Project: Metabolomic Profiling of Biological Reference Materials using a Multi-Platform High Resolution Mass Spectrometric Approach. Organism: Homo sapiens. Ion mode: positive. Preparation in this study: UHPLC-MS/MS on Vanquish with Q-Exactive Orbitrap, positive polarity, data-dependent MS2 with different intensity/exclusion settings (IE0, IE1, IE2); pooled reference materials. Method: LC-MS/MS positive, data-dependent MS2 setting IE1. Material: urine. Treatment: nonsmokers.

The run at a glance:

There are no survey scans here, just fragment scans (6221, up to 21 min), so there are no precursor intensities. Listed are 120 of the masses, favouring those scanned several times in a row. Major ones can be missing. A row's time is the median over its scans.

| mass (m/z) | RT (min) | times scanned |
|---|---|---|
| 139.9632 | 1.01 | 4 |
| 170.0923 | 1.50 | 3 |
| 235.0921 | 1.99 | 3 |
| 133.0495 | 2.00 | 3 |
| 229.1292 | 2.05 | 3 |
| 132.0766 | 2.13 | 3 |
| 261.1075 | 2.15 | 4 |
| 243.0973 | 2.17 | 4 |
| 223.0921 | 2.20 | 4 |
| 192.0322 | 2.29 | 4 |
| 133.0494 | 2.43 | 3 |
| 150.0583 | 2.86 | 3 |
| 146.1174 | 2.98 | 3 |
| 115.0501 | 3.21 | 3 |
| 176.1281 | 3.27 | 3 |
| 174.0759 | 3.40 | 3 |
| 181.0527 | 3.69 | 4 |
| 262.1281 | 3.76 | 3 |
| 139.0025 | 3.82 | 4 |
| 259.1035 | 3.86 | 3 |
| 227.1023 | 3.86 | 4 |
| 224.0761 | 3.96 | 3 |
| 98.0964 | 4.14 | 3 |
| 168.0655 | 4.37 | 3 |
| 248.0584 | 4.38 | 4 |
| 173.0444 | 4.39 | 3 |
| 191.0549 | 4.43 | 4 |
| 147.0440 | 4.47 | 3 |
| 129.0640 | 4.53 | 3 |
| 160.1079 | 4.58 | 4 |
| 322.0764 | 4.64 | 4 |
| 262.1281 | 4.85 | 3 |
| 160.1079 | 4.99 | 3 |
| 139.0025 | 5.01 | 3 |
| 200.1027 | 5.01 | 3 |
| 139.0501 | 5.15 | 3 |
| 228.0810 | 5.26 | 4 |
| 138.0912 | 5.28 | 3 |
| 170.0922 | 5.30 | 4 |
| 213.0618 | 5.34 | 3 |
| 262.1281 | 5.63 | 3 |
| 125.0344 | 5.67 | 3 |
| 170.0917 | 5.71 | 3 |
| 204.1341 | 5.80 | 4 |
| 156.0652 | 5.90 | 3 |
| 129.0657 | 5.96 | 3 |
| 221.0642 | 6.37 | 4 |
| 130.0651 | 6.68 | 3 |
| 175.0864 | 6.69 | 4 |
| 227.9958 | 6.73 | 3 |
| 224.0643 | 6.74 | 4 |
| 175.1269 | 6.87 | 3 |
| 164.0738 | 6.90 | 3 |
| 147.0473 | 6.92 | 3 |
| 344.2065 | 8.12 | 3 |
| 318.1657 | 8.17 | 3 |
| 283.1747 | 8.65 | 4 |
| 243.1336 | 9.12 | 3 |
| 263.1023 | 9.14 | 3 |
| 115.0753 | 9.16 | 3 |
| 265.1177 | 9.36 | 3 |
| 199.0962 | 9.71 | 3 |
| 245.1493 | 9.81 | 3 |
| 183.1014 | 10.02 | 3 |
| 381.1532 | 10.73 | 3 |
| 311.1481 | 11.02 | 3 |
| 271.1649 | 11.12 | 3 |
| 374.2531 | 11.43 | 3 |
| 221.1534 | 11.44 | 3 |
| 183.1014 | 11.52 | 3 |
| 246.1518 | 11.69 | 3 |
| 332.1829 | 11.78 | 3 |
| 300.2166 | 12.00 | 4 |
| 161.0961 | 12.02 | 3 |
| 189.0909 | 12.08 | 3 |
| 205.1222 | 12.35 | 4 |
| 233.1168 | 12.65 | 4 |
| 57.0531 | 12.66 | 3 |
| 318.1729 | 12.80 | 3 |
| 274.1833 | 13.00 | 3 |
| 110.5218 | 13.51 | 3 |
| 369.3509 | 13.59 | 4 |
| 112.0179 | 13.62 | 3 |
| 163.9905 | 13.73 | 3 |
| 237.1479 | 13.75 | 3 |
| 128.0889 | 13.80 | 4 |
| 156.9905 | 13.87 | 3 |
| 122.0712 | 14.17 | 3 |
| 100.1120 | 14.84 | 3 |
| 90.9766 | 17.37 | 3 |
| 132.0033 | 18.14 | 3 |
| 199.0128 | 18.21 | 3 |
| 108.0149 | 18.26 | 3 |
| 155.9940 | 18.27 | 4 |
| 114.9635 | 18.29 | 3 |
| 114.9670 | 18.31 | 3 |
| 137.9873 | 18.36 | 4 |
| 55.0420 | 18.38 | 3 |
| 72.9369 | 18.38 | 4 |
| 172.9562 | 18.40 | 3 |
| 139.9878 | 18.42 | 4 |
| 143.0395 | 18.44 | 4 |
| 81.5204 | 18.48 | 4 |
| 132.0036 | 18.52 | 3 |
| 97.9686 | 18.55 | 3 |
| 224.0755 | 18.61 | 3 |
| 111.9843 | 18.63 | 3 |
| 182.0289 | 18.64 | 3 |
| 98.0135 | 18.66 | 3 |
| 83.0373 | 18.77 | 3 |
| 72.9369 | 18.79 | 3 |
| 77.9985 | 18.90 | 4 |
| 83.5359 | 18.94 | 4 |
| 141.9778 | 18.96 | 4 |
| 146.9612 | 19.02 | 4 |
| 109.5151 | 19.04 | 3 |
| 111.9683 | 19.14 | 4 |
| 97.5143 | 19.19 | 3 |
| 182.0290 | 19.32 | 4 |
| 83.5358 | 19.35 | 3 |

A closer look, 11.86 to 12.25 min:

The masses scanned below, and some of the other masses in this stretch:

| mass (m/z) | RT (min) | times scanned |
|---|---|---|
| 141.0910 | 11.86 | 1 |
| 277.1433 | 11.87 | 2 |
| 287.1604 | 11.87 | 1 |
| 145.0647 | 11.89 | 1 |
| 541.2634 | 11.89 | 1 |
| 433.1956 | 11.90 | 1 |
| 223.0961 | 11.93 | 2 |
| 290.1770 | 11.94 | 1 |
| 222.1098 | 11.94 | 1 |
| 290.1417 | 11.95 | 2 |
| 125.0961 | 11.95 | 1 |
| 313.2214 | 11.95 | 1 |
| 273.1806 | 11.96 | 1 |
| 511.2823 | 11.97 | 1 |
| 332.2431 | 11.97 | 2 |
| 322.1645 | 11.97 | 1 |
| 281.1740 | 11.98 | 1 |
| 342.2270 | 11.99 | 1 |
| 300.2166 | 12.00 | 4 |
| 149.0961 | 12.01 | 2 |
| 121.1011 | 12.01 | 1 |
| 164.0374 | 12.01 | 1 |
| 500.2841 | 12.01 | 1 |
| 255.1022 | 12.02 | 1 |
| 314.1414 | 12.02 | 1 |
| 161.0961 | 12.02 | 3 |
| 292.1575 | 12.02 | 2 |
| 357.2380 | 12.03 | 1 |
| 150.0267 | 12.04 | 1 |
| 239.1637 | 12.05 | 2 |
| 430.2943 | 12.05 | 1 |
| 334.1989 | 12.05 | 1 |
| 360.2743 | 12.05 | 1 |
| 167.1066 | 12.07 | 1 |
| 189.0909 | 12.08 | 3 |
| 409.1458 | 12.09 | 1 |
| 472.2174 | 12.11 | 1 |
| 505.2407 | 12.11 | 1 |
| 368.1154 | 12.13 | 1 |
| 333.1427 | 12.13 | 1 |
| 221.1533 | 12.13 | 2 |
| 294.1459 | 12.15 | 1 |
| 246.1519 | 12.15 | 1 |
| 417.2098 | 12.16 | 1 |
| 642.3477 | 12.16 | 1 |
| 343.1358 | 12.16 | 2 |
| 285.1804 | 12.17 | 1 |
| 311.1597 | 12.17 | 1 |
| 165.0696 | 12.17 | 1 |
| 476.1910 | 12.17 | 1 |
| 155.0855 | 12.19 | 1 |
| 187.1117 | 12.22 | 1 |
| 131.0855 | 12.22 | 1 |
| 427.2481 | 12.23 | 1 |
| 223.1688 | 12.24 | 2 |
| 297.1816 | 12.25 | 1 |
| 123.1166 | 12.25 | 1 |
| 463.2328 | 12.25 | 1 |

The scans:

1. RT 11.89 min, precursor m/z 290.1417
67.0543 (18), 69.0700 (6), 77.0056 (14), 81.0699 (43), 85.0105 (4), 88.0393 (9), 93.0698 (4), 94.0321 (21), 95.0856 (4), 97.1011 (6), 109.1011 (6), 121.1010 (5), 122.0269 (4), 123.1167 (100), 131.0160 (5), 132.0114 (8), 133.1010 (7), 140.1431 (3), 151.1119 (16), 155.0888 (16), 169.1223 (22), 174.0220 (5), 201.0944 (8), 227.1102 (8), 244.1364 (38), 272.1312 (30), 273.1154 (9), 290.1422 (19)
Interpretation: C13H24NO4S+; most likely C13H23NO4S as [M+H]+. No structure assigned. Class: Carboxylic acids and derivatives.
Peak assignments: 67.0543: C5H7+; 69.0700: C5H9+; 77.0056: C2H5OS+; 81.0699: C6H9+; 88.0393: C3H6NO2+; 94.0321: C2H8NOS+; 95.0856: C7H11+; 97.1011: C7H13+; 109.1011: C8H13+; 121.1010: C9H13+; 123.1167: C9H15+; 131.0160: C5H7O2S+; 132.0114: C4H6NO2S+; 133.1010: C10H13+; 151.1119: C10H15O+; 155.0888: C9H15S+; 169.1223: C10H17O2+; 174.0220: C6H8NO3S+; 201.0944: C10H17O2S+; 227.1102: C12H19O2S+; 244.1364: C12H22NO2S+; 272.1312: C13H22NO3S+; 273.1154: C13H21O4S+; 290.1422: precursor

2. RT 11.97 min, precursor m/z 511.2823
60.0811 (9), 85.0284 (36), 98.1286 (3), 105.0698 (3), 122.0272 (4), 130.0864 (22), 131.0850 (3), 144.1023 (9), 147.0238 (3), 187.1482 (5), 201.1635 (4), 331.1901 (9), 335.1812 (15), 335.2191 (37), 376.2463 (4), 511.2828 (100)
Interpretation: By mass alone: 144.1023 C7H14NO2+, 131.0850 C10H11+, 130.0864 C6H12NO2+, 105.0698 C8H9+, 85.0284 C4H5O2+, 60.0811 C3H10N+.

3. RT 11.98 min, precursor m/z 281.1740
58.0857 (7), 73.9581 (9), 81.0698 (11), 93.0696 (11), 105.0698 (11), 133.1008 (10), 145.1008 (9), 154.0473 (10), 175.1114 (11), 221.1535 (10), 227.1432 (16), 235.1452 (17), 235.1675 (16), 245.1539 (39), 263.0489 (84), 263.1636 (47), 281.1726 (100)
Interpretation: Mass differences fit H2O to 263.1636, 2 H2O to 245.1539, 3 H2O to 227.1432, C2H4O2 to 221.1535. By mass alone: 145.1008 C11H13+, 133.1008 C10H13+, 105.0698 C8H9+, 93.0696 C7H9+, 81.0698 C6H9+.

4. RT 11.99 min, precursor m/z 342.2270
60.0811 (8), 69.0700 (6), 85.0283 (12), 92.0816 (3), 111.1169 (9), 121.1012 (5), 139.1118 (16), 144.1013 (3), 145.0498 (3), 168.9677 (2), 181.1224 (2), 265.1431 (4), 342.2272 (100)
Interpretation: Fragments are those of a acylcarnitine. Mass fits CAR 11:2;O, C18H31NO5, as [M+H]+.
Peak assignments: 60.0811: C3H10N+; 69.0700: C5H9+; 85.0283: C4H5O2+; 111.1169: C8H15+; 121.1012: C9H13+; 139.1118: C9H15O+; 144.1013: C7H14NO2+; 145.0498: C6H9O4+; 181.1224: C11H17O2+; 265.1431: C15H21O4+; 342.2272: precursor

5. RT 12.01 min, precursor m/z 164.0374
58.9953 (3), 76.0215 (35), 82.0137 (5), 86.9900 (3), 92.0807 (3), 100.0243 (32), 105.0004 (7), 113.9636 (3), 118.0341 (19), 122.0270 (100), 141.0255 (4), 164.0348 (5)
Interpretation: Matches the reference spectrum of N-acetyl-l-cysteine. Formula C5H9NO3S, ion [M+H]+, structure CC(=O)NC(CS)C(=O)O. A positional isomer or stereoisomer could give the same spectrum. Class: Organic acids and derivatives > Carboxylic acids and derivatives.
Peak assignments: 58.9953: C2H3S+; 76.0215: C2H6NS+; 86.9900: C3H3OS+; 105.0004: C3H5O2S+; 122.0270: C3H8NO2S+

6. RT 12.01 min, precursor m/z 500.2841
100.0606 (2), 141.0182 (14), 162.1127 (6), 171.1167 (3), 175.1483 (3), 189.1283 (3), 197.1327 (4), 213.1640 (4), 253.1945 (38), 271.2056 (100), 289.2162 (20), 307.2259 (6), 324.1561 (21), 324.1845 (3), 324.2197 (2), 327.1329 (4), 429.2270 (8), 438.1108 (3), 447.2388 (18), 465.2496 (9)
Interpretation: Tentatively 11-beta-hydroxyandrosterone-3-glucuronide, CC12CC(O)C3C(CCC4CC(OC5OC(C(=O)O)C(O)C(O)C5O)CCC43C)C1CCC2=O or a related isomer (C25H38O9, [M+NH4]+). Class: Steroids and steroid derivatives.
Peak assignments: 141.0182: C6H5O4+; 162.1127: C7H16NO3+; 213.1640: C16H21+; 253.1945: C19H25+; 271.2056: C19H27O+; 289.2162: C19H29O2+; 307.2259: C19H31O3+; 324.1561: C17H24O6+•; 429.2270: C25H33O6+; 447.2388: C25H35O7+; 465.2496: C25H37O8+
Candidates for C25H38O9 [M+NH4]+, with the chance of each: 11-beta-hydroxyandrosterone-3-glucuronide, CC12CC(O)C3C(CCC4CC(OC5OC(C(=O)O)C(O)C(O)C5O)CCC43C)C1CCC2=O (41%); CC12CCC3C(CCC4CC(OC5OC(C(=O)O)C(O)C(O)C5O)CC(O)C43C)C1CCC2=O (7%); other (52%)

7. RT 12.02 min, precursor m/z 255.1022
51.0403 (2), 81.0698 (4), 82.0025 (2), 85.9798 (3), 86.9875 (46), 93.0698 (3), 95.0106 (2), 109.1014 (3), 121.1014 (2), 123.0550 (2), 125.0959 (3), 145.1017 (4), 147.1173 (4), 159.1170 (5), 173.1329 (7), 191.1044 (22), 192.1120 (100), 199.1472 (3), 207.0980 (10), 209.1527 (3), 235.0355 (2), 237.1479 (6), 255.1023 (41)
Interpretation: Mass differences fit CH4S to 207.0980.

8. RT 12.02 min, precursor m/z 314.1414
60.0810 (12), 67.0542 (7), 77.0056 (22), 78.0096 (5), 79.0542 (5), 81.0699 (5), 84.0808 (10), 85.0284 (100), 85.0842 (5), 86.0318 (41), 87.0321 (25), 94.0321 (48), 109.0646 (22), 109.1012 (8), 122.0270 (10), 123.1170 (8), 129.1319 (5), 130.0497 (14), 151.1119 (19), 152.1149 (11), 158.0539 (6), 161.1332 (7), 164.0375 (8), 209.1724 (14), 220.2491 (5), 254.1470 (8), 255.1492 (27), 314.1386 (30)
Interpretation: By mass alone: 151.1119 C10H15O+, 130.0497 C5H8NO3+, 123.1170 C9H15+, 109.1012 C8H13+, 109.0646 C7H9O+, 85.0284 C4H5O2+, 84.0808 C5H10N+, 67.0542 C5H7+, 60.0810 C3H10N+.

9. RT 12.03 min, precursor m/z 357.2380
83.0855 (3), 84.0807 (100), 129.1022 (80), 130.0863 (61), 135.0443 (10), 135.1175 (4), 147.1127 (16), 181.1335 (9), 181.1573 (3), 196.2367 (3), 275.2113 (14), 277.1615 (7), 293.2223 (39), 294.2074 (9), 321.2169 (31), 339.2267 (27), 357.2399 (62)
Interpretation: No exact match. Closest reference: FA 10:1 amide of lysine ([M+H]+ 299.2329), shifted by +58.0055 (+C2H2O2). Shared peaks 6, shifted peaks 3. That gives C18H32N2O5 ([M+H]+). The formula is firmer than the structure.
Peak assignments: 83.0855: C6H11+; 84.0807: C5H10N+; 129.1022: C6H13N2O+; 130.0863: C6H12NO2+; 135.1175: C10H15+; 147.1127: C6H15N2O2+; 321.2169: C18H29N2O3+; 339.2267: C18H31N2O4+; 357.2399: precursor

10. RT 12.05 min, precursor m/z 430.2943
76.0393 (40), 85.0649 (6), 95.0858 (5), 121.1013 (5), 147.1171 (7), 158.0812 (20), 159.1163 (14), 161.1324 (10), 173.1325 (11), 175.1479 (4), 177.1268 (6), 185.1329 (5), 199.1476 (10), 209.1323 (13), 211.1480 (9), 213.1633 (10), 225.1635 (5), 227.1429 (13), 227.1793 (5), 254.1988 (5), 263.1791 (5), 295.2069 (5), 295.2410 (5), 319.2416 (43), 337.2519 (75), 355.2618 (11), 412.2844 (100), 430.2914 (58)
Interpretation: glycocholic acid, C26H43NO6, [M+H-2H2O]+, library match (level 2). SMILES CC(CCC(=O)NCC(=O)O)C1CCC2C3C(O)CC4CC(O)CCC4(C)C3CC(O)C12C. (Lipids and lipid-like molecules / Steroids and steroid derivatives).
Peak assignments: 76.0393: C2H6NO2+; 85.0649: C5H9O+; 95.0858: C7H11+; 121.1013: C9H13+; 147.1171: C11H15+; 158.0812: C7H12NO3+ from *C(C)CCC(=O)NCC(=O)O; 159.1163: C12H15+; 161.1324: C12H17+; 173.1325: C13H17+; 185.1329: C14H17+; 199.1476: C15H19+; 209.1323: C16H17+; 211.1480: C16H19+; 213.1633: C16H21+; 225.1635: C17H21+; 227.1429: C16H19O+; 227.1793: C17H23+; 295.2410: C22H31+; 319.2416: C24H31+; 337.2519: C24H33O+; 412.2844: C26H38NO3+; 430.2914: precursor

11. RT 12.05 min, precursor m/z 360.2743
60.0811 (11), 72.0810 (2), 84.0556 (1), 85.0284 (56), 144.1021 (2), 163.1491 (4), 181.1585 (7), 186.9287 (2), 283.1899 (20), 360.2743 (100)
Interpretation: Level 3: CAR 12:0;O | C19H37NO5 | [M+H]+.
Peak assignments: 60.0811: C3H10N+; 85.0284: C4H5O2+; 144.1021: C7H14NO2+; 181.1585: C12H21O+; 283.1899: C16H27O4+; 360.2743: precursor

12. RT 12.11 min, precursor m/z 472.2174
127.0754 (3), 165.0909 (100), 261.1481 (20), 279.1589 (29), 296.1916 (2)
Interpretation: Likely alpha-CEHC glucuronide, Cc1c(C)c2c(c(C)c1OC1OC(C(=O)O)C(O)C(O)C1O)CCC(C)(CCC(=O)O)O2 or a close isomer (C22H30O10, [M+NH4]+). Class: Organooxygen compounds.
Peak assignments: 165.0909: C10H13O2+; 261.1481: C16H21O3+; 279.1589: C16H23O4+
Candidates for C22H30O10 [M+NH4]+, with the chance of each: alpha-CEHC glucuronide, Cc1c(C)c2c(c(C)c1OC1OC(C(=O)O)C(O)C(O)C1O)CCC(C)(CCC(=O)O)O2 (18%); other (82%)

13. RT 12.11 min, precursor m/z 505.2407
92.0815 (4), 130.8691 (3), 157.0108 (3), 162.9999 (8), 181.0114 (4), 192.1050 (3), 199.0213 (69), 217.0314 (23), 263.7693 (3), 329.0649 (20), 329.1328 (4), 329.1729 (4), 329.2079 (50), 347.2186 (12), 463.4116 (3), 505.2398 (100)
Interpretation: C25H38NaO9+; most likely C25H38O9 as [M+Na]+. No structure assigned.
Peak assignments: 157.0108: C4H6NaO5+; 162.9999: C6H4NaO4+; 181.0114: C6H6NaO5+; 199.0213: C6H8NaO6+; 217.0314: C6H10NaO7+; 329.1729: C18H26NaO4+; 329.2079: C19H30NaO3+; 347.2186: C19H32NaO4+; 505.2398: precursor
Candidates for C25H38O9 [M+Na]+, with the chance of each: 11-beta-hydroxyandrosterone-3-glucuronide, CC12CC(O)C3C(CCC4CC(OC5OC(C(=O)O)C(O)C(O)C5O)CCC43C)C1CCC2=O (16%); other (84%)

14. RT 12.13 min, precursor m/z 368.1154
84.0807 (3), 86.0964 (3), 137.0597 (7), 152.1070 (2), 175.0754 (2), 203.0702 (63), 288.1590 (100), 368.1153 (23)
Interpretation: C17H22NO6S+; most likely C17H21NO6S as [M+H]+. No structure assigned.
Peak assignments: 137.0597: C8H9O2+; 203.0702: C12H11O3+; 288.1590: C17H22NO3+; 368.1153: precursor
Candidates for C17H21NO6S [M+H]+, with the chance of each: COc1cc(C=CC=CC(=O)N2CCCCC2)ccc1OS(=O)(=O)O (in silico) (21%); other (79%)

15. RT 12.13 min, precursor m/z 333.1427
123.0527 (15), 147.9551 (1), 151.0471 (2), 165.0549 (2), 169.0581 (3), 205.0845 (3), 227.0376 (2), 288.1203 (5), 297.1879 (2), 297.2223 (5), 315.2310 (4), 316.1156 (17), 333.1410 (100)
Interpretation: Ion formula probably C15H22N2NaO5+. A better scan would help confirm this.
Peak assignments: 123.0527: C4H8N2NaO+; 151.0471: C5H8N2NaO2+; 165.0549: C9H9O3+; 169.0581: C5H10N2NaO3+; 288.1203: C14H19NNaO4+; 316.1156: C15H19NNaO5+; 333.1410: precursor

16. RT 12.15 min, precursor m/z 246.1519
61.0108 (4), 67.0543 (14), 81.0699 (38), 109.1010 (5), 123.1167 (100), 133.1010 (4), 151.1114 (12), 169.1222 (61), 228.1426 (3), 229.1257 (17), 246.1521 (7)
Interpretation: Composition C12H24NO2S+; not identified further.
Peak assignments: 61.0108: C2H5S+; 67.0543: C5H7+; 81.0699: C6H9+; 109.1010: C8H13+; 123.1167: C9H15+; 151.1114: C10H15O+; 169.1222: C10H17O2+; 229.1257: C12H21O2S+; 246.1521: precursor

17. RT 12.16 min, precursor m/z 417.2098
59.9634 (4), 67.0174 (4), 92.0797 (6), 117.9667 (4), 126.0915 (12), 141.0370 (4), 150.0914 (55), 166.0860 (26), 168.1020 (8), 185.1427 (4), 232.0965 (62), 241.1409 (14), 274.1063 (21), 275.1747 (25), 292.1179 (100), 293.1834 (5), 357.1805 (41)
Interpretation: By mass alone: 168.1020 C9H14NO2+, 150.0914 C9H12NO+, 126.0915 C7H12NO+.

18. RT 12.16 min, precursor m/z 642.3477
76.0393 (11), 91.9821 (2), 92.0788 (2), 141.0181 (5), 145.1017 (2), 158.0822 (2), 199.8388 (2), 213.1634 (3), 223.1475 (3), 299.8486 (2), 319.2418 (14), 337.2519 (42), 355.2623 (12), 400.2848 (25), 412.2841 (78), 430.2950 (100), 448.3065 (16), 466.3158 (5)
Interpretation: Tentatively CC(CCC(=O)NCC(=O)O)C1CCC2C3C(O)CC4CC(OC5OC(C(=O)O)C(O)C(O)C5O)CCC4(C)C3CC(O)C12C or a related isomer (C32H51NO12, [M+H]+). Class: Steroids and steroid derivatives.
Peak assignments: 76.0393: C2H6NO2+; 141.0181: C6H5O4+; 319.2418: C24H31+; 337.2519: C24H33O+; 355.2623: C24H35O2+; 400.2848: C25H38NO3+; 412.2841: C26H38NO3+; 430.2950: C26H40NO4+; 448.3065: C26H42NO5+; 466.3158: C26H44NO6+
Candidates for C32H51NO12 [M+H]+, with the chance of each: CC(CCC(=O)NCC(=O)O)C1CCC2C3C(O)CC4CC(OC5OC(C(=O)O)C(O)C(O)C5O)CCC4(C)C3CC(O)C12C (18%); CC(CCC(=O)NCC(=O)O)C1CCC2C3CCC4CC(OC5OC(C(=O)O)C(O)C(O)C5O)CC(O)C4(C)C3CC(O)C12C (8%); CC(CCC(=O)NCC(=O)O)C1CCC2C3C(O)C(OC4OC(C(=O)O)C(O)C(O)C4O)C4CC(O)CCC4(C)C3CCC12C (in silico) (3%); other (71%)

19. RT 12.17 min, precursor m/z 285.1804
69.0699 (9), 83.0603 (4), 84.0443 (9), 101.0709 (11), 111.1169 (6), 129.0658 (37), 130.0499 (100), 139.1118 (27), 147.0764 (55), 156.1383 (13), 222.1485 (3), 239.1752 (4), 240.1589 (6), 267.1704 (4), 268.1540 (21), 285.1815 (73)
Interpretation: Composition C14H25N2O4+; not identified further. Class: Carboxylic acids and derivatives.
Peak assignments: 69.0699: C5H9+; 83.0603: C4H7N2+; 84.0443: C4H6NO+; 101.0709: C4H9N2O+; 111.1169: C8H15+; 129.0658: C5H9N2O2+; 130.0499: C5H8NO3+; 139.1118: C9H15O+; 147.0764: C5H11N2O3+; 156.1383: C9H18NO+; 239.1752: C13H23N2O2+; 240.1589: C13H22NO3+; 267.1704: C14H23N2O3+; 268.1540: C14H22NO4+; 285.1815: precursor

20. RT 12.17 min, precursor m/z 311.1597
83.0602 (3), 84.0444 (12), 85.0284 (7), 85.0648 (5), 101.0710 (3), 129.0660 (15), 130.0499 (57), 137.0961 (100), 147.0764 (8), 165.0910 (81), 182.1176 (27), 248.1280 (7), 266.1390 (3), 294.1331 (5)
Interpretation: Level 3: related to the [M+H]+ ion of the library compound, CC=CC=CC(=O)NC(CCC(N)=O)C(=O)O, with +C4H6O (+70.0419 Da). (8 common, 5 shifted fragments) Formula C15H22N2O5, [M+H]+. Treat the relationship as a lead only.
Peak assignments: 83.0602: C4H7N2+; 84.0444: C4H6NO+; 85.0284: C4H5O2+; 101.0710: C4H9N2O+; 129.0660: C5H9N2O2+; 130.0499: C5H8NO3+; 137.0961: C9H13O+; 147.0764: C5H11N2O3+; 165.0910: C10H13O2+; 182.1176: C10H16NO2+; 266.1390: C14H20NO4+; 294.1331: C15H20NO5+

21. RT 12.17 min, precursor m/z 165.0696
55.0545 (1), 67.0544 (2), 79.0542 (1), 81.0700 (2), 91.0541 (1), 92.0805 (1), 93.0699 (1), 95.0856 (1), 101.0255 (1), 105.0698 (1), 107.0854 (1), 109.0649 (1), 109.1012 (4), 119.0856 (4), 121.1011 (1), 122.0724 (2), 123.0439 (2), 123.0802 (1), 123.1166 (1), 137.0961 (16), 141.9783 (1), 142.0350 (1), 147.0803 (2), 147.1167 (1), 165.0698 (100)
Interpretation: Ion formula probably C13H9+. This ion alone may not settle the call.

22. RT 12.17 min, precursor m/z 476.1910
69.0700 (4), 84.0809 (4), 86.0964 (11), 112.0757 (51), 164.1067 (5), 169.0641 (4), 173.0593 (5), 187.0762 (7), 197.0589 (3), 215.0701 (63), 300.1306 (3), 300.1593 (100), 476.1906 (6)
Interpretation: C24H30NO9+; most likely C24H29NO9 as [M+H]+. No structure assigned.
Peak assignments: 69.0700: C5H9+; 84.0809: C5H10N+; 86.0964: C5H12N+; 112.0757: C6H10NO+; 164.1067: C10H14NO+; 169.0641: C12H9O+; 173.0593: C11H9O2+; 187.0762: C12H11O2+; 215.0701: C13H11O3+; 300.1593: C18H22NO3+; 476.1906: precursor

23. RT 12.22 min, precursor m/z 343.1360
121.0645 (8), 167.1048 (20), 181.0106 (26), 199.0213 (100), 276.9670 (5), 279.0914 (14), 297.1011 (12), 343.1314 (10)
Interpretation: C14H24NaO8+; most likely C14H24O8 as [M+Na]+. No structure assigned. Class: Organooxygen compounds.
Peak assignments: 121.0645: C8H9O+; 167.1048: C8H16NaO2+; 181.0106: C6H6NaO5+; 199.0213: C6H8NaO6+
Candidates for C14H24O8 [M+Na]+, with the chance of each: Valproic acid acyl-glucuronide, CCCC(CCC)C(=O)OC1OC(C(=O)O)C(O)C(O)C1O (16%); Octanoylglucuronide, CCCCCCCC(=O)OC1OC(C(=O)O)C(O)C(O)C1O (4%); CCCCC(CC)C(=O)OC1OC(C(=O)O)C(O)C(O)C1O (4%); other (76%)

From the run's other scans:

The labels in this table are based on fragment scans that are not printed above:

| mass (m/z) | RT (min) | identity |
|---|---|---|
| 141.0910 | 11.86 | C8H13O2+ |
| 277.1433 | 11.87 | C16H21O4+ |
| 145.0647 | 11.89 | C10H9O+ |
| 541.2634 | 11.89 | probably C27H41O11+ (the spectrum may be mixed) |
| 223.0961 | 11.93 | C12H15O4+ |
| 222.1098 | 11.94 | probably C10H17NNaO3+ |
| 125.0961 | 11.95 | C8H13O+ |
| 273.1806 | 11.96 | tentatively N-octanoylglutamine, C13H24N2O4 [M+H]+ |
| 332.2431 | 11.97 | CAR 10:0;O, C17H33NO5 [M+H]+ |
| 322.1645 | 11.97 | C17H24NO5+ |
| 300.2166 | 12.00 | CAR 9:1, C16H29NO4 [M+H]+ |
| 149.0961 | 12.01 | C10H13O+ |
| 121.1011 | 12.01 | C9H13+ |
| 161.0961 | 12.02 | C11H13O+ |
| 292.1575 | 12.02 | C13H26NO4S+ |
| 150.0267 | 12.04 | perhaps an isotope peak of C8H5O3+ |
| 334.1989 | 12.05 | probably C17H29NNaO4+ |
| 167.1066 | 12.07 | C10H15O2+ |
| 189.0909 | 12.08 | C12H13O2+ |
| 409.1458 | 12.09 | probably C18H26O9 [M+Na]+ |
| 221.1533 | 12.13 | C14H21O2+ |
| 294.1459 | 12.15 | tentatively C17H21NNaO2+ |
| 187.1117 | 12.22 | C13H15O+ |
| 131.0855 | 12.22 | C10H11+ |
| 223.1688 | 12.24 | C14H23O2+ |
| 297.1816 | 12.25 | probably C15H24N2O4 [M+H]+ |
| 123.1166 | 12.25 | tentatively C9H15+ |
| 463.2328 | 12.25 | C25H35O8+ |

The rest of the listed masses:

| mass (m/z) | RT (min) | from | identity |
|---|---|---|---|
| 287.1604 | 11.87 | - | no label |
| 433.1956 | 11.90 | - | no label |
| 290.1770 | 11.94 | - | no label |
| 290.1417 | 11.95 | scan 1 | probably C13H23NO4S [M+H]+ |
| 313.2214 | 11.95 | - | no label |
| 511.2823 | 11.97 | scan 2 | no label |
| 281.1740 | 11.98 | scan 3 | no label |
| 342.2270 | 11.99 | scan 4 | CAR 11:2;O, C18H31NO5 [M+H]+ |
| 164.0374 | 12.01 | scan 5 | putatively N-acetyl-l-cysteine, C5H9NO3S [M+H]+ |
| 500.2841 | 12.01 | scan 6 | tentatively 11-beta-hydroxyandrosterone-3-glucuronide or an isomer, C25H38O9 [M+NH4]+ |
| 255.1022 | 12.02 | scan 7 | no label |
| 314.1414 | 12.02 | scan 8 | no label |
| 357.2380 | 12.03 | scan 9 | probably C18H32N2O5 [M+H]+ |
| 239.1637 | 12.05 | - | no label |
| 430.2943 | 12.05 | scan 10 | putatively glycocholic acid, C26H43NO6 [M+H-2H2O]+ |
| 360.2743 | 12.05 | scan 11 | CAR 12:0;O, C19H37NO5 [M+H]+ |
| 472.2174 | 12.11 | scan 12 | likely alpha-CEHC glucuronide or an isomer, C22H30O10 [M+NH4]+ |
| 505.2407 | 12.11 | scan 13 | probably C25H38O9 [M+Na]+ |
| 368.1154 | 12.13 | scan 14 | probably C17H21NO6S [M+H]+ |
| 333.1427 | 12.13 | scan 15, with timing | probably [M+Na]+ of the molecule that gives 311.1597 (C15H22N2O5) |
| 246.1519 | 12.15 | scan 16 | C12H24NO2S+ |
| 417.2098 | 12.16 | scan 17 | no label |
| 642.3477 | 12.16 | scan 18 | tentatively CC(CCC(=O)NCC(=O)O)C1CCC2C3C(O)CC4CC(OC5OC(C(=O)O)C(O)C(O)C5O)CCC4(C)C3CC(O)C12C or an isomer, C32H51NO12 [M+H]+ |
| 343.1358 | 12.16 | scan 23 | probably C14H24O8 [M+Na]+ |
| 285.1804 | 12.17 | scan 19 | C14H25N2O4+ |
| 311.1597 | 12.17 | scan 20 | probably C15H22N2O5 [M+H]+ |
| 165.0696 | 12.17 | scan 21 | tentatively C13H9+ |
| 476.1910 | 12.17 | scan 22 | probably C24H29NO9 [M+H]+ |
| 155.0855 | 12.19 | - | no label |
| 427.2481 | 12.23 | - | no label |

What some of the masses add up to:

- At 12.17 min, 2 masses probably come from one molecule, C15H22N2O5: 311.1597 [M+H]+ and 333.1427 [M+Na]+.